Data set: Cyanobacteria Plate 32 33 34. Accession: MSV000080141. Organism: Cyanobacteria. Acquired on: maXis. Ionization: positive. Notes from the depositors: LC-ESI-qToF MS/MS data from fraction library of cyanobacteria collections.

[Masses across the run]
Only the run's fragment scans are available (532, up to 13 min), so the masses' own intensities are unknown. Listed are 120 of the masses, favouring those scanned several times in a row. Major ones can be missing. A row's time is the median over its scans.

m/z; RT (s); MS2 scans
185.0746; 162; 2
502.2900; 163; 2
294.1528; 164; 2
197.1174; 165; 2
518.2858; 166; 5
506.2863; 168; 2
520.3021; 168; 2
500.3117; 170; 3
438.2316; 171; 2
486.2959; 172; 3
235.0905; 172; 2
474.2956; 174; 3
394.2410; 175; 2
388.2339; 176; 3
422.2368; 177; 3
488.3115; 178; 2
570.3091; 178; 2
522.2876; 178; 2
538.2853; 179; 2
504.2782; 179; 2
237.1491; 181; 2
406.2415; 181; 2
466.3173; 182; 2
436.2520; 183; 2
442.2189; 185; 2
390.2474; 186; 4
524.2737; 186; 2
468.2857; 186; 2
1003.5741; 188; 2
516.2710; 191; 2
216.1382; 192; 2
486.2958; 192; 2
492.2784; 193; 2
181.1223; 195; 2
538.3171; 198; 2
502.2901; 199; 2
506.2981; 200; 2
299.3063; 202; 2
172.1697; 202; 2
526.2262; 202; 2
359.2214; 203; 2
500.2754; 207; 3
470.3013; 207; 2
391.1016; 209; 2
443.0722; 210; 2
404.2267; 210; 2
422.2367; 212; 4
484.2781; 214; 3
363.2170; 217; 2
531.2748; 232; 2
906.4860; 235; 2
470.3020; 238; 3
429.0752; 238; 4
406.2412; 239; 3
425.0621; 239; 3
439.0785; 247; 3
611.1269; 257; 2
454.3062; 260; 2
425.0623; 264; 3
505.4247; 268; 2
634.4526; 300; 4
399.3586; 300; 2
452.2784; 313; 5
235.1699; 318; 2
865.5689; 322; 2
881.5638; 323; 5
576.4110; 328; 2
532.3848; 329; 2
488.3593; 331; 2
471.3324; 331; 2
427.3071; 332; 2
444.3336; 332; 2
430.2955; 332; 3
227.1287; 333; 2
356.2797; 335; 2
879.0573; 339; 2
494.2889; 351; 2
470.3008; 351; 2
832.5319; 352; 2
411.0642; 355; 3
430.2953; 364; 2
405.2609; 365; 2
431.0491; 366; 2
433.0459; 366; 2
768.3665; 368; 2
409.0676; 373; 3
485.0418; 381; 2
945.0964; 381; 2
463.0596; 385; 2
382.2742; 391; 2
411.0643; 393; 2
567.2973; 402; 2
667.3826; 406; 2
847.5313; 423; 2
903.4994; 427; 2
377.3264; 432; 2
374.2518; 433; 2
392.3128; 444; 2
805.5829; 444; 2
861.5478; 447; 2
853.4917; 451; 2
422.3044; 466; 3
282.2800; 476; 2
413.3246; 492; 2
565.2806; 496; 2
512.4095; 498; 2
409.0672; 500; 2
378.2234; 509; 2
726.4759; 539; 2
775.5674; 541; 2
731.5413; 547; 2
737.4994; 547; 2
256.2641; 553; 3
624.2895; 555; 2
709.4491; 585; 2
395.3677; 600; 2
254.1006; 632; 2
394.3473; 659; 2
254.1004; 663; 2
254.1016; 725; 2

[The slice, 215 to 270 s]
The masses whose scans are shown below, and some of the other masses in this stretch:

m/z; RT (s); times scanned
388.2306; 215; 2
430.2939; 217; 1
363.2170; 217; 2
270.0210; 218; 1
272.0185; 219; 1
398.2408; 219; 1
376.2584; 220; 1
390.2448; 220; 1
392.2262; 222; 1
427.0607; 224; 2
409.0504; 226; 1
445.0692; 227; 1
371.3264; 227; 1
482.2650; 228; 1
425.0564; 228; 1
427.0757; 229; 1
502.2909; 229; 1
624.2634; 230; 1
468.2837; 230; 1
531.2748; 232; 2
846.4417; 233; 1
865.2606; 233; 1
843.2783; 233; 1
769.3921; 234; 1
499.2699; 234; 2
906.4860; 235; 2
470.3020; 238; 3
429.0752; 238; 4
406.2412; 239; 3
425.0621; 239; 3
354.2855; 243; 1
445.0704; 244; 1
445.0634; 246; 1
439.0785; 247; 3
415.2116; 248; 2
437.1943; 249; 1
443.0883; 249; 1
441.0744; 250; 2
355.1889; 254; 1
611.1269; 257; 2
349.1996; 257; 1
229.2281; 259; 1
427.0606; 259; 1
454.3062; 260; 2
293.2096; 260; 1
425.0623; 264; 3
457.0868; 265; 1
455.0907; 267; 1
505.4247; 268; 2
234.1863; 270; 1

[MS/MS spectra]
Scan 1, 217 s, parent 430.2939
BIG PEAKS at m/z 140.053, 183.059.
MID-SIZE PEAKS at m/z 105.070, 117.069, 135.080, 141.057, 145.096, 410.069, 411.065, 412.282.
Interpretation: Losses from the precursor: H2O to 412.282. By mass alone: 145.096 C6H13N2O2+, 117.069 C9H9+, 105.070 C8H9+.

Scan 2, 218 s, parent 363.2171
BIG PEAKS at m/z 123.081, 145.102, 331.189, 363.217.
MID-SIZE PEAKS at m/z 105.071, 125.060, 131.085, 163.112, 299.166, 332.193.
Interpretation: Likely formula C21H30O5 ([M+H]+, ion C21H31O5+).
Assigned peaks: 105.071 C8H9+; 123.081 C8H11O+; 125.060 C7H9O2+; 131.085 C10H11+; 145.102 C11H13+; 163.112 C11H15O+; 299.166 C19H23O3+; 331.189 C20H27O4+ (CH4O lost); 363.217 C21H31O5+ precursor

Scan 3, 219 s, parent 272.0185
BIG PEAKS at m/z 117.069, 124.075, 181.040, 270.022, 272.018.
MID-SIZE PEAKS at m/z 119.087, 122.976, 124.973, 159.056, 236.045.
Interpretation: No annotation.

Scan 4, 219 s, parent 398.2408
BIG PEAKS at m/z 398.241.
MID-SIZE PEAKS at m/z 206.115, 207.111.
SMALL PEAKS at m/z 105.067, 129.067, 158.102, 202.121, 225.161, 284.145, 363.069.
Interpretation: [M+Na]+ of C21H33N3O3; best candidate, uncertain: CC(C)(C)C(=O)Nc1cc(NC(=O)C(C)(C)C)cc(NC(=O)C(C)(C)C)c1. Likely class: Benzene and substituted derivatives. This ion alone may not settle the call.
Assigned peaks: 202.121 C11H17NNaO+ (C10H16N2O2 lost); 206.115 C10H17NNaO2+ (C11H16N2O lost); 207.111 C9H16N2NaO2+ (C12H17NO lost); 398.241 C21H33N3NaO3+ precursor

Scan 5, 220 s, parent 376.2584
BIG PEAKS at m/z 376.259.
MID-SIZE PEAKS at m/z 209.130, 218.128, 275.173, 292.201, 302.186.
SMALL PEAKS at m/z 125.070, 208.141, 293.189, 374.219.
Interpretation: Appears at about the same time as scan 4, and the two masses fit one molecule, C21H33N3O3, as [M+Na]+ there and [M+H]+ here. [M+H]+ of C21H33N3O3; best candidate, uncertain: CC(C)(C)C(=O)Nc1cc(NC(=O)C(C)(C)C)cc(NC(=O)C(C)(C)C)c1. Likely class: Benzene and substituted derivatives.
Chance of each structure for C21H33N3O3 [M+H]+: 0.69 CC(C)(C)C(=O)Nc1cc(NC(=O)C(C)(C)C)cc(NC(=O)C(C)(C)C)c1; 0.31 none of these
Assigned peaks: 125.070 C6H9N2O+; 209.130 C11H17N2O2+ (C10H17NO lost); 218.128 C12H16N3O+ (C9H18O2 lost); 292.201 C16H26N3O2+ (C5H8O lost); 302.186 C17H24N3O2+ (C4H10O lost); 376.259 C21H34N3O3+ precursor

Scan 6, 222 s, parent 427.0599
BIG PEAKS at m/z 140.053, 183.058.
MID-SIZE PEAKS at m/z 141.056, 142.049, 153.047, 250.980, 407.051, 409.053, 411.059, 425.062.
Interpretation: Formula candidates: C18H14F3N2O5S+ 0.21. Losses from the precursor: HF to 407.051.

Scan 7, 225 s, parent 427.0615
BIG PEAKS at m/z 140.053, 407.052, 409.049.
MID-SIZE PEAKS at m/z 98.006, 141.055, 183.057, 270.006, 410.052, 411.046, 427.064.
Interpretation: Formula candidates: C17H16FN2O8S+ 0.23. Losses from the precursor: H2O to 409.049.

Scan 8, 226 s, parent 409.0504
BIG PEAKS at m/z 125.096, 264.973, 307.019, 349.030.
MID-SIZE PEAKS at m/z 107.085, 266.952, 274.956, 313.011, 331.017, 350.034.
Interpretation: Losses from the precursor: C2H4O2 to 349.030.

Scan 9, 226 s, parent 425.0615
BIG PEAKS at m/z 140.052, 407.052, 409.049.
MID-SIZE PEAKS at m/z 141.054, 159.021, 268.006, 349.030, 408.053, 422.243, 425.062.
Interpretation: Tentative composition C17H24Cl3N2O2S+.
Assigned peaks: 140.052 C7H10NS+; 268.006 C10H13Cl3NO+ (C7H11NOS lost); 349.030 C11H20Cl3N2O2S+ (C6H4 lost); 407.052 C17H22Cl3N2OS+ (H2O lost); 425.062 C17H24Cl3N2O2S+ precursor

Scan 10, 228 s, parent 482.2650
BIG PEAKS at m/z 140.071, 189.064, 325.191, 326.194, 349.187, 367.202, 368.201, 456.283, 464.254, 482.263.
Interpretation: Formula candidates: C27H36N3O5+ 0.48. Losses from the precursor: H2O to 464.254. By mass alone: 140.071 C7H10NO2+.

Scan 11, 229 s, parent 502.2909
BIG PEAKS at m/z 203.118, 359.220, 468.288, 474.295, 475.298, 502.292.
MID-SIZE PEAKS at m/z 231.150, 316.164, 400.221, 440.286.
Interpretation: Tentative composition C27H40N3O6+.
Assigned peaks: 203.118 C12H15N2O+; 231.150 C14H19N2O+; 316.164 C17H22N3O3+ (C10H18O3 lost); 400.221 C22H30N3O4+ (C5H10O2 lost); 474.295 C26H40N3O5+ (CO lost); 502.292 C27H40N3O6+ precursor

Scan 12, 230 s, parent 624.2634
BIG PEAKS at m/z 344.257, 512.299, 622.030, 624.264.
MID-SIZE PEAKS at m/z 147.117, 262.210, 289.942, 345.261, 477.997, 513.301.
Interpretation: By mass alone: 147.117 C11H15+.

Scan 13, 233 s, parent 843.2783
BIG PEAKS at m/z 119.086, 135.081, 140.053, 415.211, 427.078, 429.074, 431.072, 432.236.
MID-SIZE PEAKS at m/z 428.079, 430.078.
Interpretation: By mass alone: 135.081 C9H11O+, 119.086 C9H11+.

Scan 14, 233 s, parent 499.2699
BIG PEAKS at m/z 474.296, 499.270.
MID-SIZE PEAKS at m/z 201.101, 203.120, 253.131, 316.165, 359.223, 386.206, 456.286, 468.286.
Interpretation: Tentative composition C29H39O7+. A better scan would help confirm this.

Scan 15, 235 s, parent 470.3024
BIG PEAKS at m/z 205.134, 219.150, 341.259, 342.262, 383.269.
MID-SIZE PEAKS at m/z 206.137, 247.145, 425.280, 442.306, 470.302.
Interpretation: Likely formula C27H39N3O4 ([M+H]+, ion C27H40N3O4+).
Chance of each structure for C27H39N3O4 [M+H]+: 0.31 2,3-seco-2,3-dioxo-lyngbyatoxin A, C=CC(C)(CCC=C(C)C)c1ccc2c(c1NC=O)C(=O)CC(CO)NC(=O)C(C(C)C)N2C; 0.69 none of these
Assigned peaks: 205.134 C12H17N2O+; 219.150 C13H19N2O+; 247.145 C14H19N2O2+; 341.259 C22H33N2O+ (C5H7NO3 lost); 383.269 C24H35N2O2+ (C3H5NO2 lost); 425.280 C26H37N2O3+ (CH3NO lost); 442.306 C26H40N3O3+ (CO lost); 470.302 C27H40N3O4+ precursor

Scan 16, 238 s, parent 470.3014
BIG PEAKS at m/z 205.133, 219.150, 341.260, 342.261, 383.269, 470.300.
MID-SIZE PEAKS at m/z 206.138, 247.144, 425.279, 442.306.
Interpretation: Likely formula C27H39N3O4 ([M+H]+, ion C27H40N3O4+).
Chance of each structure for C27H39N3O4 [M+H]+: 0.31 2,3-seco-2,3-dioxo-lyngbyatoxin A, C=CC(C)(CCC=C(C)C)c1ccc2c(c1NC=O)C(=O)CC(CO)NC(=O)C(C(C)C)N2C; 0.69 none of these
Assigned peaks: 205.133 C12H17N2O+; 219.150 C13H19N2O+; 247.144 C14H19N2O2+; 341.260 C22H33N2O+ (C5H7NO3 lost); 383.269 C24H35N2O2+ (C3H5NO2 lost); 425.279 C26H37N2O3+ (CH3NO lost); 442.306 C26H40N3O3+ (CO lost); 470.300 C27H40N3O4+ precursor

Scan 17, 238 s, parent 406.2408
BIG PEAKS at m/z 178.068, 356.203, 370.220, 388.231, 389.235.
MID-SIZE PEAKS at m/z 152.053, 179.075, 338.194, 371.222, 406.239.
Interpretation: Likely formula C23H35NO3S ([M+H]+, ion C23H36NO3S+).
Assigned peaks: 152.053 C8H10NS+; 178.068 C10H12NS+; 338.194 C22H28NS+; 356.203 C22H30NOS+; 370.220 C23H32NOS+ (2 H2O lost); 388.231 C23H34NO2S+ (H2O lost); 406.239 C23H36NO3S+ precursor

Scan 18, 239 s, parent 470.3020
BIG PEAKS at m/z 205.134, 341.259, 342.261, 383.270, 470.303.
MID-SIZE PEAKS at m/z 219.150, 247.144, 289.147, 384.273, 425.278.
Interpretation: Likely formula C27H39N3O4 ([M+H]+, ion C27H40N3O4+).
Chance of each structure for C27H39N3O4 [M+H]+: 0.31 2,3-seco-2,3-dioxo-lyngbyatoxin A, C=CC(C)(CCC=C(C)C)c1ccc2c(c1NC=O)C(=O)CC(CO)NC(=O)C(C(C)C)N2C; 0.69 none of these
Assigned peaks: 205.134 C12H17N2O+; 219.150 C13H19N2O+; 247.144 C14H19N2O2+; 341.259 C22H33N2O+ (C5H7NO3 lost); 383.270 C24H35N2O2+ (C3H5NO2 lost); 425.278 C26H37N2O3+ (CH3NO lost); 470.303 C27H40N3O4+ precursor

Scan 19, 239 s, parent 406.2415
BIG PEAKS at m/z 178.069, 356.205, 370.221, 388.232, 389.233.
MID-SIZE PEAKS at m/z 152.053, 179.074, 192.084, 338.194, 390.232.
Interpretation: Likely formula C23H35NO3S ([M+H]+, ion C23H36NO3S+).
Assigned peaks: 152.053 C8H10NS+; 178.069 C10H12NS+; 192.084 C11H14NS+; 338.194 C22H28NS+; 356.205 C22H30NOS+; 370.221 C23H32NOS+ (2 H2O lost); 388.232 C23H34NO2S+ (H2O lost)

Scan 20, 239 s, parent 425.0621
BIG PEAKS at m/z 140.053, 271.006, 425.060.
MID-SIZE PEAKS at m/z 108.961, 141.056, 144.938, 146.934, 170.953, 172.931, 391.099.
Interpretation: Likely formula C17H23Cl3N2O2S ([M+H]+, ion C17H24Cl3N2O2S+). A better scan would help confirm this.
Assigned peaks: 108.961 C3H3Cl2+; 140.053 C7H10NS+; 170.953 C3H5Cl2N2S+; 425.060 C17H24Cl3N2O2S+ precursor

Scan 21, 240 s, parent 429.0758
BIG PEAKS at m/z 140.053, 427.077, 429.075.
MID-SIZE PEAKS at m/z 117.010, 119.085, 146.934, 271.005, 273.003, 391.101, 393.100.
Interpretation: By mass alone: 119.085 C9H11+.

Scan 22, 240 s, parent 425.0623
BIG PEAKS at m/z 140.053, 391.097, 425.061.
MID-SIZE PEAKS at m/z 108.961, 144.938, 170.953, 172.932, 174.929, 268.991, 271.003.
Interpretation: Likely formula C17H23Cl3N2O2S ([M+H]+, ion C17H24Cl3N2O2S+). A better scan would help confirm this.
Assigned peaks: 140.053 C7H10NS+; 271.003 C11H9Cl2N2O2+; 425.061 C17H24Cl3N2O2S+ precursor

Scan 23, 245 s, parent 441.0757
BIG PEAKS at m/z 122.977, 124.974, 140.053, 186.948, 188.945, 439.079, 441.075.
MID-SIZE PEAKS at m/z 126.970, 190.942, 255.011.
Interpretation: Reads as inorganic or metal-containing ion.

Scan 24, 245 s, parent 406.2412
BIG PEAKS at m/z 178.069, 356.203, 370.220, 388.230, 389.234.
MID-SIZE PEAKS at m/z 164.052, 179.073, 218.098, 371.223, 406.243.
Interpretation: Likely formula C23H35NO3S ([M+H]+, ion C23H36NO3S+).
Assigned peaks: 164.052 C9H10NS+; 178.069 C10H12NS+; 218.098 C16H12N+; 356.203 C22H30NOS+; 370.220 C23H32NOS+ (2 H2O lost); 388.230 C23H34NO2S+ (H2O lost); 406.243 C23H36NO3S+ precursor

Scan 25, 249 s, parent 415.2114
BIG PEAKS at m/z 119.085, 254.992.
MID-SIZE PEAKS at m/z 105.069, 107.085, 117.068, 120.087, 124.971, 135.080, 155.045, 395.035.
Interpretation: Likely formula C24H30O6 ([M+H]+, ion C24H31O6+).
Chance of each structure for C24H30O6 [M+H]+: 0.10 Dimethyldibenzylidene sorbitol, Cc1ccc(C2OC3COC(c4ccc(C)c(C)c4)OC3C(C(O)CO)O2)cc1C; 0.90 none of these
Assigned peaks: 105.069 C8H9+; 107.085 C8H11+; 119.085 C9H11+; 135.080 C9H11O+

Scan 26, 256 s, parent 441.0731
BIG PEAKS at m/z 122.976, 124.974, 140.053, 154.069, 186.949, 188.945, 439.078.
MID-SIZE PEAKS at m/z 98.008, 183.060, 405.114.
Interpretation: Reads as inorganic or metal-containing ion.

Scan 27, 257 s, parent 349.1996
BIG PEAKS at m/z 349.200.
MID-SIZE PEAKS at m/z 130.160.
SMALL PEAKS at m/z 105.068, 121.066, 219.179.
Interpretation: Tentative composition C18H30NaO5+. This ion alone may not settle the call.

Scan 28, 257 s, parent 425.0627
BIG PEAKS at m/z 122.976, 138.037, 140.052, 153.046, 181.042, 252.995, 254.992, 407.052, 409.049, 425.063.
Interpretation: Likely formula C17H23Cl3N2O2S ([M+H]+, ion C17H24Cl3N2O2S+). Likely class: Fatty Acyls.
Assigned peaks: 122.976 C4H5Cl2+; 138.037 C7H8NS+; 140.052 C7H10NS+; 153.046 C9H10Cl+; 407.052 C17H22Cl3N2OS+ (H2O lost); 425.063 C17H24Cl3N2O2S+ precursor

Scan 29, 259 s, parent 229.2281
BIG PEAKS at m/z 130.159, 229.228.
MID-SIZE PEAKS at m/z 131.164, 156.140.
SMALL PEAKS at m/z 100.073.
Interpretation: Likely formula C13H28N2O ([M+H]+, ion C13H29N2O+).
Chance of each structure for C13H28N2O [M+H]+: 0.28 1,1,3-tributylurea, CCCCNC(=O)N(CCCC)CCCC; 0.72 none of these
Assigned peaks: 130.159 C8H20N+ (C5H9NO lost); 229.228 C13H29N2O+ precursor

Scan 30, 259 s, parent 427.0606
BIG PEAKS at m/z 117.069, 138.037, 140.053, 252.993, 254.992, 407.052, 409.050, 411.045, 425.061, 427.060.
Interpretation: Losses from the precursor: H2O to 409.050, HF to 407.052. By mass alone: 117.069 C9H9+.

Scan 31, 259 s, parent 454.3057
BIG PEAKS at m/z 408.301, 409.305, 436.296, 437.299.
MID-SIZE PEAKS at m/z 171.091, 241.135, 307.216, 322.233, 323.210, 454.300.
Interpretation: Likely formula C27H39N3O3 ([M+H]+, ion C27H40N3O3+). Likely class: Carboxylic acids and derivatives.
Assigned peaks: 171.091 C11H11N2+; 241.135 C15H17N2O+; 307.216 C21H27N2+ (C6H13NO3 lost); 323.210 C21H27N2O+ (C6H13NO2 lost); 408.301 C26H38N3O+ (CH2O2 lost); 436.296 C27H38N3O2+ (H2O lost)

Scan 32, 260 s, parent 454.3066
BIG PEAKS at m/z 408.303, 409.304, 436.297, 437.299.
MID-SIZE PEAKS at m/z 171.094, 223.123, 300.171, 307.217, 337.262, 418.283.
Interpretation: Likely formula C27H39N3O3 ([M+H]+, ion C27H40N3O3+). Likely class: Carboxylic acids and derivatives.
Assigned peaks: 223.123 C15H15N2+; 300.171 C17H22N3O2+ (C10H18O lost); 307.217 C21H27N2+ (C6H13NO3 lost); 337.262 C23H33N2+ (C4H7NO3 lost); 408.303 C26H38N3O+ (CH2O2 lost); 418.283 C27H36N3O+ (2 H2O lost); 436.297 C27H38N3O2+ (H2O lost)

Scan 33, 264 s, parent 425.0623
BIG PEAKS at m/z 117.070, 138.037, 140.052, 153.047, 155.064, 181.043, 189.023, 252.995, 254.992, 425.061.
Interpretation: Likely formula C17H23Cl3N2O2S ([M+H]+, ion C17H24Cl3N2O2S+). Likely class: Fatty Acyls.
Assigned peaks: 117.070 C9H9+; 138.037 C7H8NS+; 140.052 C7H10NS+; 155.064 C7H11N2S+; 189.023 C9H11Cl2+; 425.061 C17H24Cl3N2O2S+ precursor

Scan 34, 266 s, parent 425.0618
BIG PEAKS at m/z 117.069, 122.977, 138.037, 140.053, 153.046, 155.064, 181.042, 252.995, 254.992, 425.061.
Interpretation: Likely formula C17H23Cl3N2O2S ([M+H]+, ion C17H24Cl3N2O2S+). Likely class: Fatty Acyls.
Assigned peaks: 117.069 C9H9+; 122.977 C2H4ClN2S+; 138.037 C7H8NS+; 140.053 C7H10NS+; 155.064 C7H11N2S+; 425.061 C17H24Cl3N2O2S+ precursor

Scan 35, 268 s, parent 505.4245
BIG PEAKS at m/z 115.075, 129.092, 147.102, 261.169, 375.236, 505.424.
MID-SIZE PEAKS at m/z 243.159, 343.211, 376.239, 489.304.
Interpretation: By mass alone: 147.102 C7H15O3+, 129.092 C7H13O2+.

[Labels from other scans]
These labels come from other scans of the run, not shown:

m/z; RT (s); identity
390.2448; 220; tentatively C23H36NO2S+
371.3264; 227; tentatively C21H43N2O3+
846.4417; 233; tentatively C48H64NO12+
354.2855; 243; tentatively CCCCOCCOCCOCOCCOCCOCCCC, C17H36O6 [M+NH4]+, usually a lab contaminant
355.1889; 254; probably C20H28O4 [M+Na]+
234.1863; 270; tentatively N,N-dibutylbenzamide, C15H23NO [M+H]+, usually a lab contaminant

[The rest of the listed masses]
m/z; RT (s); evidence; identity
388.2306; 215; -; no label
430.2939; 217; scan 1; no label
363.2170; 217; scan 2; probably C21H30O5 [M+H]+
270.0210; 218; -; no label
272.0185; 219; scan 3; no label
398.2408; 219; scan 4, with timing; probably [M+Na]+ of the molecule that gives 376.2584 (C21H33N3O3), usually a lab contaminant
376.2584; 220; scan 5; tentatively CC(C)(C)C(=O)Nc1cc(NC(=O)C(C)(C)C)cc(NC(=O)C(C)(C)C)c1, C21H33N3O3 [M+H]+, usually a lab contaminant
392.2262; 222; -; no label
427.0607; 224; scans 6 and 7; no label
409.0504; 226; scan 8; no label
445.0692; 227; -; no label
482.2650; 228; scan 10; no label
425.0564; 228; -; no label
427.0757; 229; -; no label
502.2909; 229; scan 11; tentatively C27H40N3O6+
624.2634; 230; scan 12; no label
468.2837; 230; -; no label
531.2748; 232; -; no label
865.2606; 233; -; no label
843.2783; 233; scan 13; no label
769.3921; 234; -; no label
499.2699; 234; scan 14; tentatively C29H39O7+
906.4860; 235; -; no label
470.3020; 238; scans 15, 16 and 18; probably C27H39N3O4 [M+H]+
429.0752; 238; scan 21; no label
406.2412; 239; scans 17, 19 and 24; probably C23H35NO3S [M+H]+
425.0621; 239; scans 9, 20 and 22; probably C17H23Cl3N2O2S [M+H]+
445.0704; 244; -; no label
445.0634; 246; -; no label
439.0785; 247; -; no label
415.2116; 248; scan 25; probably C24H30O6 [M+H]+
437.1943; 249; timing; probably [M+Na]+ of the molecule that gives 415.2116 (C24H30O6)
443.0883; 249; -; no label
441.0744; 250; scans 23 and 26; probably an inorganic or metal-containing ion
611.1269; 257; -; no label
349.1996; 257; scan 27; tentatively C18H30NaO5+
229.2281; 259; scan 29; probably C13H28N2O [M+H]+
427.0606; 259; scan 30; no label
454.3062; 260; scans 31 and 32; probably C27H39N3O3 [M+H]+
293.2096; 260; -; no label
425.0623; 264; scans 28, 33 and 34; probably C17H23Cl3N2O2S [M+H]+
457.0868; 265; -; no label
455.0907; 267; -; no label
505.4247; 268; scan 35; no label

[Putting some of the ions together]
- At 220 s, 2 masses probably come from one molecule, tentatively CC(C)(C)C(=O)Nc1cc(NC(=O)C(C)(C)C)cc(NC(=O)C(C)(C)C)c1 (C21H33N3O3), usually a lab contaminant: 376.2584 [M+H]+ and 398.2408 [M+Na]+.
- At 248 s, 2 masses probably come from one molecule, C24H30O6: 415.2116 [M+H]+ and 437.1943 [M+Na]+.